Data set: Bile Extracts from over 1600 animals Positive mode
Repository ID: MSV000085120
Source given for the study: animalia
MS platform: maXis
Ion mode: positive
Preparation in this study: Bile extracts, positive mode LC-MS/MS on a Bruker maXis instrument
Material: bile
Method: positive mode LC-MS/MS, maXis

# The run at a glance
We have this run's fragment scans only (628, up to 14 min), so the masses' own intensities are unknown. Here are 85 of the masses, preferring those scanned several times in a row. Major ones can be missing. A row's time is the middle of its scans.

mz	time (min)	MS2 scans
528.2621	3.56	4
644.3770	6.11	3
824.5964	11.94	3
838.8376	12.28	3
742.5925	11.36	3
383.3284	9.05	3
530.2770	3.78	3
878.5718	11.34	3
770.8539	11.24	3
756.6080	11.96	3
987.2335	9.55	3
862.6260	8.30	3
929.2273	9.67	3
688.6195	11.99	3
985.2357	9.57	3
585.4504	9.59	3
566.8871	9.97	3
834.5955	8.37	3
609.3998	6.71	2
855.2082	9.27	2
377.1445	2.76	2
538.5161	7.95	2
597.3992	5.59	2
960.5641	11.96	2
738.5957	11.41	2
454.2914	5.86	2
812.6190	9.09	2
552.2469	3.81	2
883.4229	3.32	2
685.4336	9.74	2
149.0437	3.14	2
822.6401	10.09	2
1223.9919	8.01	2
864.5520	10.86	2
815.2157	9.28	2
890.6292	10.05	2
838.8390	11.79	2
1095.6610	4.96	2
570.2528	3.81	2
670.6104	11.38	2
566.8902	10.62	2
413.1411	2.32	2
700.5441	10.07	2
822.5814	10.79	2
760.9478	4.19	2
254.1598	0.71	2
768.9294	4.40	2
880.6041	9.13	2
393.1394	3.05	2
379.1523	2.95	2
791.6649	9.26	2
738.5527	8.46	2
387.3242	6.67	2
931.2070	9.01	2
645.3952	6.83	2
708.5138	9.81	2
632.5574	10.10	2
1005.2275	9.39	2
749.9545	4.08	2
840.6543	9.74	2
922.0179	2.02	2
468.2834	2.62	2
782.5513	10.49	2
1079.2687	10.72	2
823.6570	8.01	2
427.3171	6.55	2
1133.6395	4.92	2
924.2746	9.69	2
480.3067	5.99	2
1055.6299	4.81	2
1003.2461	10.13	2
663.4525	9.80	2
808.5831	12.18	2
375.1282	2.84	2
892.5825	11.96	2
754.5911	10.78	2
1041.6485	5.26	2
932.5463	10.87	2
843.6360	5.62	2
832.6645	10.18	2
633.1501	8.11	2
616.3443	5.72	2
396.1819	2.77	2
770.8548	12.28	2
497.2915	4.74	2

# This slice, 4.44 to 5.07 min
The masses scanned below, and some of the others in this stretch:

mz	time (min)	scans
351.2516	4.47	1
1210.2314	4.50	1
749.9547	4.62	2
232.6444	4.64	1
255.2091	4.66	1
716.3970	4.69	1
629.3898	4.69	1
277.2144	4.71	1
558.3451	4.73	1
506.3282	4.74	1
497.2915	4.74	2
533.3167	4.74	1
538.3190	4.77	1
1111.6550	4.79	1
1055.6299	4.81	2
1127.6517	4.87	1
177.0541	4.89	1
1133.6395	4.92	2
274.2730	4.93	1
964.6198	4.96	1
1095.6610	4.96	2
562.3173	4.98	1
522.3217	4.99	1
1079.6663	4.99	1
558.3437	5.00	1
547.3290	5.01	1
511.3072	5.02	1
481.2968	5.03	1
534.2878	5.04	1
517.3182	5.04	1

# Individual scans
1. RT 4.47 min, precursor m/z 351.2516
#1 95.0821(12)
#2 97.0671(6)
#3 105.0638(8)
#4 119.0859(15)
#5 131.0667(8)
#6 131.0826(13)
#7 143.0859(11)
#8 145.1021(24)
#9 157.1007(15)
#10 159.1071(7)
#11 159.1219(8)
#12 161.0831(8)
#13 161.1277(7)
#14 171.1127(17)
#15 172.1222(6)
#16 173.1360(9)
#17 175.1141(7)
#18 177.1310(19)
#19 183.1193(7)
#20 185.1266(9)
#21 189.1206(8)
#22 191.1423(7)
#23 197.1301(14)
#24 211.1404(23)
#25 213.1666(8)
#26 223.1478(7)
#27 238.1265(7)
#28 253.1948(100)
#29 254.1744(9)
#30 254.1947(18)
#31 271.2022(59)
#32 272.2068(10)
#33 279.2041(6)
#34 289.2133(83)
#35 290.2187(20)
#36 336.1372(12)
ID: Composition C21H35O4+; not identified further.

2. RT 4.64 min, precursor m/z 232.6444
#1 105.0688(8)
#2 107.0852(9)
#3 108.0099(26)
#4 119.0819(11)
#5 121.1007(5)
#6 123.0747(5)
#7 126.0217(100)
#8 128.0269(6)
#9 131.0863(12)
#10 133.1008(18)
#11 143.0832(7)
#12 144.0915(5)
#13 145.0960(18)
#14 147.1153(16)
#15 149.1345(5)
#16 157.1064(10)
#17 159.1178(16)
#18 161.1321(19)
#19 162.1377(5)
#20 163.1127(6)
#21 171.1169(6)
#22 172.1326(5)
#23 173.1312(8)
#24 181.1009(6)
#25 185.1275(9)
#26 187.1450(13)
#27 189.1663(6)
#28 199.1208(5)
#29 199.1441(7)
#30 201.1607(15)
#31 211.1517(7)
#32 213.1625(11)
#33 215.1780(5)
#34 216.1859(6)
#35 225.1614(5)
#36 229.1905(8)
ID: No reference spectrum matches. Formula: undetermined.

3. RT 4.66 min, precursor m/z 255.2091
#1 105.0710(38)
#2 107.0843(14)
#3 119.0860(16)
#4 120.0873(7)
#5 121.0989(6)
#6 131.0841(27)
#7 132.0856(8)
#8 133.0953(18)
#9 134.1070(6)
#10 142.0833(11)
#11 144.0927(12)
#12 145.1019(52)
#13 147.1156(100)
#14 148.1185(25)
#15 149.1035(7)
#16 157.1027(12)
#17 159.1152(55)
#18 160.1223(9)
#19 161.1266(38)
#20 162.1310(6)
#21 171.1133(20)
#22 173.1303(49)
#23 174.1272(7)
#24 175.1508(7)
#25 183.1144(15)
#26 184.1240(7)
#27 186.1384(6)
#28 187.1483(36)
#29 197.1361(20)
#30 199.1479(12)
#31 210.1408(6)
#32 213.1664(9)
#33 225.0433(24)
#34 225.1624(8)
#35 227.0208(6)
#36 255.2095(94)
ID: Best ion formula, uncertain: C19H27+.
Peaks: 255.2095 C19H27+ precursor; 225.1624 C17H21+ (loss of C2H6); 199.1479 C15H19+ (loss of C4H8); 187.1483 C14H19+ (loss of C5H8); 159.1152 C12H15+ (loss of C7H12); 147.1156 C11H15+ (loss of C8H12); 145.1019 C11H13+ (loss of C8H14); 131.0841 C10H11+ (loss of C9H16); 119.0860 C9H11+ (loss of C10H16); 107.0843 C8H11+ (loss of C11H16)

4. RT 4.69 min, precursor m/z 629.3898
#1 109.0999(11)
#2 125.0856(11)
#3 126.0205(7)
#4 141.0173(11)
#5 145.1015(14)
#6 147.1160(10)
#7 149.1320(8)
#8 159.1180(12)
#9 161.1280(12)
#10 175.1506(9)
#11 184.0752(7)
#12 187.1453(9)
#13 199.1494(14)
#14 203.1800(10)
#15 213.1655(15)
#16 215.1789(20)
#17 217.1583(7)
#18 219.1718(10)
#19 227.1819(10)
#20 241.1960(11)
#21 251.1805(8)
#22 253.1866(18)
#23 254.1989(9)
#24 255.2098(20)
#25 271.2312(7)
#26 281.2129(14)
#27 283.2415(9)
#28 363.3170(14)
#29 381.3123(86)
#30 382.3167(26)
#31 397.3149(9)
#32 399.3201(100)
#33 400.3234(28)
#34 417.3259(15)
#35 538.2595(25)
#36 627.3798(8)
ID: Best ion formula, uncertain: C33H57O11+. This scan alone may not settle the call.

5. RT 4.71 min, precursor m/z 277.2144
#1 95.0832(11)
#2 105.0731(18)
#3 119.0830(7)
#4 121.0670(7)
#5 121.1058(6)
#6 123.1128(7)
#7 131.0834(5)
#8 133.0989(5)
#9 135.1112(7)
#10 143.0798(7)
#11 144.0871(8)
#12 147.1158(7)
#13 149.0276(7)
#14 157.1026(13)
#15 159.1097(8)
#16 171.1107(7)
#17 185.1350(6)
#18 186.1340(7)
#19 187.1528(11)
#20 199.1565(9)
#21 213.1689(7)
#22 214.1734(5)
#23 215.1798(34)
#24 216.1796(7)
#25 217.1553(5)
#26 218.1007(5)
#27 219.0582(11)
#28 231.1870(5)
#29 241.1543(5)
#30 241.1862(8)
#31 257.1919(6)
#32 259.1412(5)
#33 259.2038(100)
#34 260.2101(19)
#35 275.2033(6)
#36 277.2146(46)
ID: Best ion formula, uncertain: C18H29O2+.
Peaks: 277.2146 C18H29O2+ precursor; 259.2038 C18H27O+ (loss of H2O); 215.1798 C16H23+ (loss of C2H6O2); 147.1158 C11H15+ (loss of C7H14O2)
Candidates for C18H28O2 [M+H]+, with the chance of each: Bolandiol, CC12CCC3C4CCC(O)C=C4CCC3C1CCC2O, p=0.27; other, p=0.73

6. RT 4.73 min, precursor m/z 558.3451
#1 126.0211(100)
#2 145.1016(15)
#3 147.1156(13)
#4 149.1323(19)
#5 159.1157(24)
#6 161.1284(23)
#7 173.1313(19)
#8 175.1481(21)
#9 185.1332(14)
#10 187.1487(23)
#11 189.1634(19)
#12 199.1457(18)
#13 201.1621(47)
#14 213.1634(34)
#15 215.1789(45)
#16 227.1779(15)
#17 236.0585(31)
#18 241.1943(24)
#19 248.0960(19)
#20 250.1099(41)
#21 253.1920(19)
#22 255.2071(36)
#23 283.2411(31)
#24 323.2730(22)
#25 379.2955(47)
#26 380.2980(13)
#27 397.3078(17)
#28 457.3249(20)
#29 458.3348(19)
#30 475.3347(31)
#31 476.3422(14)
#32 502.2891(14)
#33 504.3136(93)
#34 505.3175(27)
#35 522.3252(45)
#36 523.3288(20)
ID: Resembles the [M+H-H2O]+ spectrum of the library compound (CC(CCC(O)C(C)C(=O)NCCS(=O)(=O)O)C1CCC2C3C(O)CC4CC(O)CCC4(C)C3CC(O)C12C, m/z 556.3303); the precursor differs by +H2. That gives C29H52NO7S+. Treat the relationship as a lead only.
Peaks: 522.3252 C29H48NO5S+ (loss of 2 H2O); 504.3136 C29H46NO4S+ (loss of 3 H2O); 397.3078 C27H41O2+; 379.2955 C27H39O+; 323.2730 C21H39S+; 283.2411 C21H31+; 253.1920 C19H25+; 250.1099 C10H20NO4S+; 248.0960 C10H18NO4S+; 241.1943 C18H25+; 236.0585 C8H14NO5S+; 227.1779 C17H23+; 215.1789 C16H23+; 213.1634 C16H21+; 201.1621 C15H21+; 199.1457 C15H19+; 189.1634 C14H21+; 187.1487 C14H19+; 185.1332 C14H17+; 175.1481 C13H19+; 173.1313 C13H17+; 159.1157 C12H15+; 149.1323 C11H17+; 147.1156 C11H15+; 145.1016 C11H13+; 126.0211 C2H8NO3S+

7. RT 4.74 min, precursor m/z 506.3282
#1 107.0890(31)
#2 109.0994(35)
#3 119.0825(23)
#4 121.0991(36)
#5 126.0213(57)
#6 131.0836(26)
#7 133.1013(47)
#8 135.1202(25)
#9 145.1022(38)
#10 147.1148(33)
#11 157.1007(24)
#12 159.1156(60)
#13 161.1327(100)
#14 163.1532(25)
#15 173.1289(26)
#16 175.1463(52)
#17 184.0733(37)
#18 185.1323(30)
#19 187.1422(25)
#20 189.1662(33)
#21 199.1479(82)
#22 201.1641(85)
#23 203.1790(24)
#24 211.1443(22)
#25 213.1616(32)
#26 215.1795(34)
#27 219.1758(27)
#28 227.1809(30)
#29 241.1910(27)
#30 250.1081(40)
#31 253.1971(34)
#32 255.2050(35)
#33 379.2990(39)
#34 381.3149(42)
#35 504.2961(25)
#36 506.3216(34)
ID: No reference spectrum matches. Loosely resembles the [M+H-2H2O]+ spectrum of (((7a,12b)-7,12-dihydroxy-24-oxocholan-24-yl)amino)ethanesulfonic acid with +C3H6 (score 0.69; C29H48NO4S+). Formula: undetermined. Fragments with one fitting formula: 161.1327 C12H17+, 157.1007 C12H13+, 133.1013 C10H13+.

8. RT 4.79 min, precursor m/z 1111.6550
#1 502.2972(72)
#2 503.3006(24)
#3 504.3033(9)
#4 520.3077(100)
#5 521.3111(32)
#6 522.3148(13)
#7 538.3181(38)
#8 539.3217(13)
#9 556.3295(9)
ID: Best ion formula, uncertain: C58H99N2O14S2+. Some main peaks are unassigned, so the spectrum may be mixed.

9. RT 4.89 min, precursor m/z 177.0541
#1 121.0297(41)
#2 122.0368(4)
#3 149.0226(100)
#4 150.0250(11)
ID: Composition C10H9O3+; not identified further. This scan alone may not settle the call.
Peaks: 149.0226 C8H5O3+ (loss of C2H4)
Candidates for C10H10O4 [M+H-H2O]+, with the chance of each: Monoethyl phthalate, CCOC(=O)c1ccccc1C(=O)O, p=0.32; other, p=0.68

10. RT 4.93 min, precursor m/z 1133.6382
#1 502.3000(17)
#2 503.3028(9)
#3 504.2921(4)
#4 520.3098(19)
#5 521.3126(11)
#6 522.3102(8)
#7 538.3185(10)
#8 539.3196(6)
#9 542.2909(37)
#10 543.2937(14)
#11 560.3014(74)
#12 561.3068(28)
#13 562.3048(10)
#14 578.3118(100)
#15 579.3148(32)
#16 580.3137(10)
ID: Composition C58H98N2NaO14S2+; not identified further. This ion alone may not settle the call. Some main peaks are unassigned, so the spectrum may be mixed.

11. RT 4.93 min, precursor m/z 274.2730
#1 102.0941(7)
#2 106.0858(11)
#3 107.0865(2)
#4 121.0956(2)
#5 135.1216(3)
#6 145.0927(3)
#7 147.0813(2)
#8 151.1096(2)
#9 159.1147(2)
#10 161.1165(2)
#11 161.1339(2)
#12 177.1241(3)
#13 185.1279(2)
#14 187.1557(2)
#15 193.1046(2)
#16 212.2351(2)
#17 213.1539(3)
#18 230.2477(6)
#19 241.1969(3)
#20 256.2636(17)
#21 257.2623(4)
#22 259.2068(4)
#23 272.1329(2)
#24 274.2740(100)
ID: Composition C16H36NO2+; not identified further.

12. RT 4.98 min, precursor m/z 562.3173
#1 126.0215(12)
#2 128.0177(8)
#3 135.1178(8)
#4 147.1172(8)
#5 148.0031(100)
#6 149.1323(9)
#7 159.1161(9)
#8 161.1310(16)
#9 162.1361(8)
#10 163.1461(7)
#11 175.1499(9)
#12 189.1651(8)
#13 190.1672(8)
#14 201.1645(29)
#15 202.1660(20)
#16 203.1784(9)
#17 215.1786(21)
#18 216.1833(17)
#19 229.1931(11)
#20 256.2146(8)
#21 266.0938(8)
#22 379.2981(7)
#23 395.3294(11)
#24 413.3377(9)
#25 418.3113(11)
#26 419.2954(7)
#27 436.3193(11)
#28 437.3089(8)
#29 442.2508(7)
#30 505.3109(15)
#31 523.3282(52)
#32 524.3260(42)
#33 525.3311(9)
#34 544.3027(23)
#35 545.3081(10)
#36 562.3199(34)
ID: C29H49NNaO6S+; most likely C29H49NO6S as [M+Na]+. No structure assigned. Likely class: Steroids and steroid derivatives.
Peaks: 562.3199 C29H49NNaO6S+ precursor; 544.3027 C29H47NNaO5S+ (loss of H2O); 215.1786 C16H23+; 203.1784 C15H23+; 201.1645 C15H21+; 189.1651 C11H25S+; 175.1499 C10H23S+; 161.1310 C12H17+; 159.1161 C12H15+; 149.1323 C11H17+; 147.1172 C11H15+; 128.0177 CH6NO6+; 126.0215 C2H8NO3S+
Candidates for C29H49NO6S [M+Na]+, with the chance of each: CCC1C(=O)C2C3CCC(C(C)CC(C)C(=O)NCCS(=O)(=O)O)C3(C)CCC2C2(C)CCC(O)CC12, p=0.10; CC(CCCC(C)C1CCC2C3C(O)CC4CC(=O)CCC4(C)C3CCC12C)C(=O)NCCS(=O)(=O)O (in silico), p=0.07; other, p=0.83

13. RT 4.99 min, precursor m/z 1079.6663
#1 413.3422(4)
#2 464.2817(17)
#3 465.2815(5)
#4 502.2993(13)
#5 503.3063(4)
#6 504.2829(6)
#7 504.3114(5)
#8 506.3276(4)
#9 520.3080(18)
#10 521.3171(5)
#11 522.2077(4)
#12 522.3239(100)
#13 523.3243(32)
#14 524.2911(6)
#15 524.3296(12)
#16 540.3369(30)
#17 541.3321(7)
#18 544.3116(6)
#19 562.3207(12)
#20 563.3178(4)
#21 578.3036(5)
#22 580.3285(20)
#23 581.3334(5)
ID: Appears at about the same time as scan 12, and together they fit one molecule, C29H49NO6S, as [M+Na]+ there and [2M+H]+ here. The ion is then C58H99N2O12S2+.

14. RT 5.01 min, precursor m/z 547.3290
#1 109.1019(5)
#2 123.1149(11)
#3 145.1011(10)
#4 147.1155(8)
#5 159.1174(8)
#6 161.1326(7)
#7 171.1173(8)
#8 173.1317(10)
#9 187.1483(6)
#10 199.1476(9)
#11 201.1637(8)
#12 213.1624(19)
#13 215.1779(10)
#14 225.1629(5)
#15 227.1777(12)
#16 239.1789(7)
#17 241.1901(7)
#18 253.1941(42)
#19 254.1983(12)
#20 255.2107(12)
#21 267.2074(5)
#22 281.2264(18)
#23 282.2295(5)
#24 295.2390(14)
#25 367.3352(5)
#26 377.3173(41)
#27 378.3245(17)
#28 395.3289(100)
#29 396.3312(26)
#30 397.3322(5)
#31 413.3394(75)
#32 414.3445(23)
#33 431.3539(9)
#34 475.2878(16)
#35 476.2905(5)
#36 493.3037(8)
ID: C28H51O8S+; most likely C28H50O8S as [M+H]+. No structure assigned. Some main peaks are unassigned, so the spectrum may be mixed.

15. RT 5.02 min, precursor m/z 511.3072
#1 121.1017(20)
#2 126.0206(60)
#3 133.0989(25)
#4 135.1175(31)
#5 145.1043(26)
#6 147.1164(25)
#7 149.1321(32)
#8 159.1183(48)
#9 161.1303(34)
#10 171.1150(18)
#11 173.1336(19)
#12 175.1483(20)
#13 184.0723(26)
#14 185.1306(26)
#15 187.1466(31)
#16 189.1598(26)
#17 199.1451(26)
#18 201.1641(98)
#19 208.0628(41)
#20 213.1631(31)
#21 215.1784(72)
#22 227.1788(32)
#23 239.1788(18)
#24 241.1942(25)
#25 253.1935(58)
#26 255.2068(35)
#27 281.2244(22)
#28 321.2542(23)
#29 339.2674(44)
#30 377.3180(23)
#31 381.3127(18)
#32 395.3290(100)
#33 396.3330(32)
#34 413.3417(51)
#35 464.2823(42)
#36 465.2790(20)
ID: Best ion formula, uncertain: C28H47O6S+.
Peaks: 413.3417 C28H45O2+ (loss of H2O4S); 381.3127 C27H41O+; 339.2674 C24H35O+; 281.2244 C21H29+; 253.1935 C19H25+; 241.1942 C18H25+; 239.1788 C18H23+; 227.1788 C17H23+; 215.1784 C16H23+; 213.1631 C16H21+; 201.1641 C15H21+; 187.1466 C14H19+; 185.1306 C14H17+; 175.1483 C13H19+; 171.1150 C13H15+; 159.1183 C9H19S+; 149.1321 C11H17+; 147.1164 C11H15+; 145.1043 C8H17S+; 135.1175 C10H15+; 121.1017 C9H13+

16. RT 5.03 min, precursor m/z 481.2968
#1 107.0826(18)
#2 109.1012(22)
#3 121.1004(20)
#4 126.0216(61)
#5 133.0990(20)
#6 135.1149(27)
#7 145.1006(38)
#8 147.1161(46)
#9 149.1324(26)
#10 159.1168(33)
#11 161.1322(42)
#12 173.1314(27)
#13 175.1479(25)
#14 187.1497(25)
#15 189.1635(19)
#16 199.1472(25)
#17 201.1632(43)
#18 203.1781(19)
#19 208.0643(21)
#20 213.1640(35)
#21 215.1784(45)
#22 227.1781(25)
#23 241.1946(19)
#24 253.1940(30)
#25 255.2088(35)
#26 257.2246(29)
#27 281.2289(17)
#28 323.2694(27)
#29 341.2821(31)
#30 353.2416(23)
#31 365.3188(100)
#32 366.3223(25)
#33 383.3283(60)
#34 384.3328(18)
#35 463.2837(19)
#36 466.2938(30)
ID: C27H45O5S+; most likely C27H48O7S as [M+H-2H2O]+. No structure assigned.
Peaks: 463.2837 C27H43O4S+ (loss of H2O); 383.3283 C27H43O+ (loss of H2O4S); 341.2821 C24H37O+ (loss of C3H8O4S); 323.2694 C24H35+; 281.2289 C18H33S+; 257.2246 C19H29+; 255.2088 C19H27+; 253.1940 C19H25+; 241.1946 C18H25+; 227.1781 C17H23+; 215.1784 C16H23+; 213.1640 C16H21+; 203.1781 C15H23+; 201.1632 C15H21+; 199.1472 C15H19+; 189.1635 C14H21+; 187.1497 C11H23S+; 175.1479 C13H19+; 173.1314 C13H17+; 161.1322 C12H17+; 159.1168 C12H15+; 149.1324 C11H17+; 147.1161 C11H15+; 145.1006 C11H13+; 121.1004 C9H13+; 109.1012 C8H13+

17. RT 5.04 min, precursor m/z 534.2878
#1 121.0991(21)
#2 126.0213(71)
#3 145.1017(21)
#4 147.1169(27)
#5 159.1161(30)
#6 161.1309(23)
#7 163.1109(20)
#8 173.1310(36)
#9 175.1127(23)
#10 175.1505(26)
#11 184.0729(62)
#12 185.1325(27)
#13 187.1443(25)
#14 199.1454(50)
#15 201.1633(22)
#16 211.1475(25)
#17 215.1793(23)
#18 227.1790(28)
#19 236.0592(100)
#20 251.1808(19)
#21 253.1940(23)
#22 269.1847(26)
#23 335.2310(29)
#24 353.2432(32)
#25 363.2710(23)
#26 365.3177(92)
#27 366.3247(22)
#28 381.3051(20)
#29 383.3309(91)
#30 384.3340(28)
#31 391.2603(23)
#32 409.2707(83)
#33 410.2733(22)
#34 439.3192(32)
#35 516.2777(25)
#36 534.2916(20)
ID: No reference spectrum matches. Formula: undetermined. Mass differences fit H2O to 516.2777. Fragments with one fitting formula: 159.1161 C12H15+, 147.1169 C11H15+, 145.1017 C11H13+.

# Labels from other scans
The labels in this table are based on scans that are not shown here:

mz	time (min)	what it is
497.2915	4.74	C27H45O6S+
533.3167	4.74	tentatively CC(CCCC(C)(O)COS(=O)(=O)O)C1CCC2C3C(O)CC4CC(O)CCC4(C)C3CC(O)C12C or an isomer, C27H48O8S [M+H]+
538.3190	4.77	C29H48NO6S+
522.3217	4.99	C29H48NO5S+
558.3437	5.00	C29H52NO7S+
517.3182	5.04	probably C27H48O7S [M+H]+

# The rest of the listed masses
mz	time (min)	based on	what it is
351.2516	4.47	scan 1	probably C21H35O4+
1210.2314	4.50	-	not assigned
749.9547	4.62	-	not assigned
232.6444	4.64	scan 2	not assigned
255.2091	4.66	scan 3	tentatively C19H27+
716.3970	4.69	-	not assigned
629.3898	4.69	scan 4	tentatively C33H57O11+
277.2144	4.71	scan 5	tentatively C18H29O2+
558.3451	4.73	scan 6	C29H52NO7S+
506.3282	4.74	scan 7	not assigned
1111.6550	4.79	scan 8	tentatively C58H99N2O14S2+ (the spectrum may be mixed)
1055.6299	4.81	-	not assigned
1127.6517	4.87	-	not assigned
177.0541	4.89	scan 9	probably C10H9O3+
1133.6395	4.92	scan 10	probably C58H98N2NaO14S2+ (the spectrum may be mixed)
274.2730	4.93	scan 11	probably C16H36NO2+
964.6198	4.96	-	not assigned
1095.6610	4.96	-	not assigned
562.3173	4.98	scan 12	probably C29H49NO6S [M+Na]+
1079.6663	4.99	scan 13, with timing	probably [2M+H]+ of the molecule that gives 562.3173 (C29H49NO6S)
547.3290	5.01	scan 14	probably C28H50O8S [M+H]+ (the spectrum may be mixed)
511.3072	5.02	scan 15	tentatively C28H47O6S+
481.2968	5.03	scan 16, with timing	probably [M+H-2H2O]+ of the molecule that gives 517.3182 (C27H48O7S)
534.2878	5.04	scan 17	not assigned

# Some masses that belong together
- At 4.98 min, 2 masses probably come from one molecule, C29H49NO6S: 562.3173 [M+Na]+ and 1079.6663 [2M+H]+.
- At 5.04 min, 2 masses probably come from one molecule, C27H48O7S: 517.3182 [M+H]+ and 481.2968 [M+H-2H2O]+.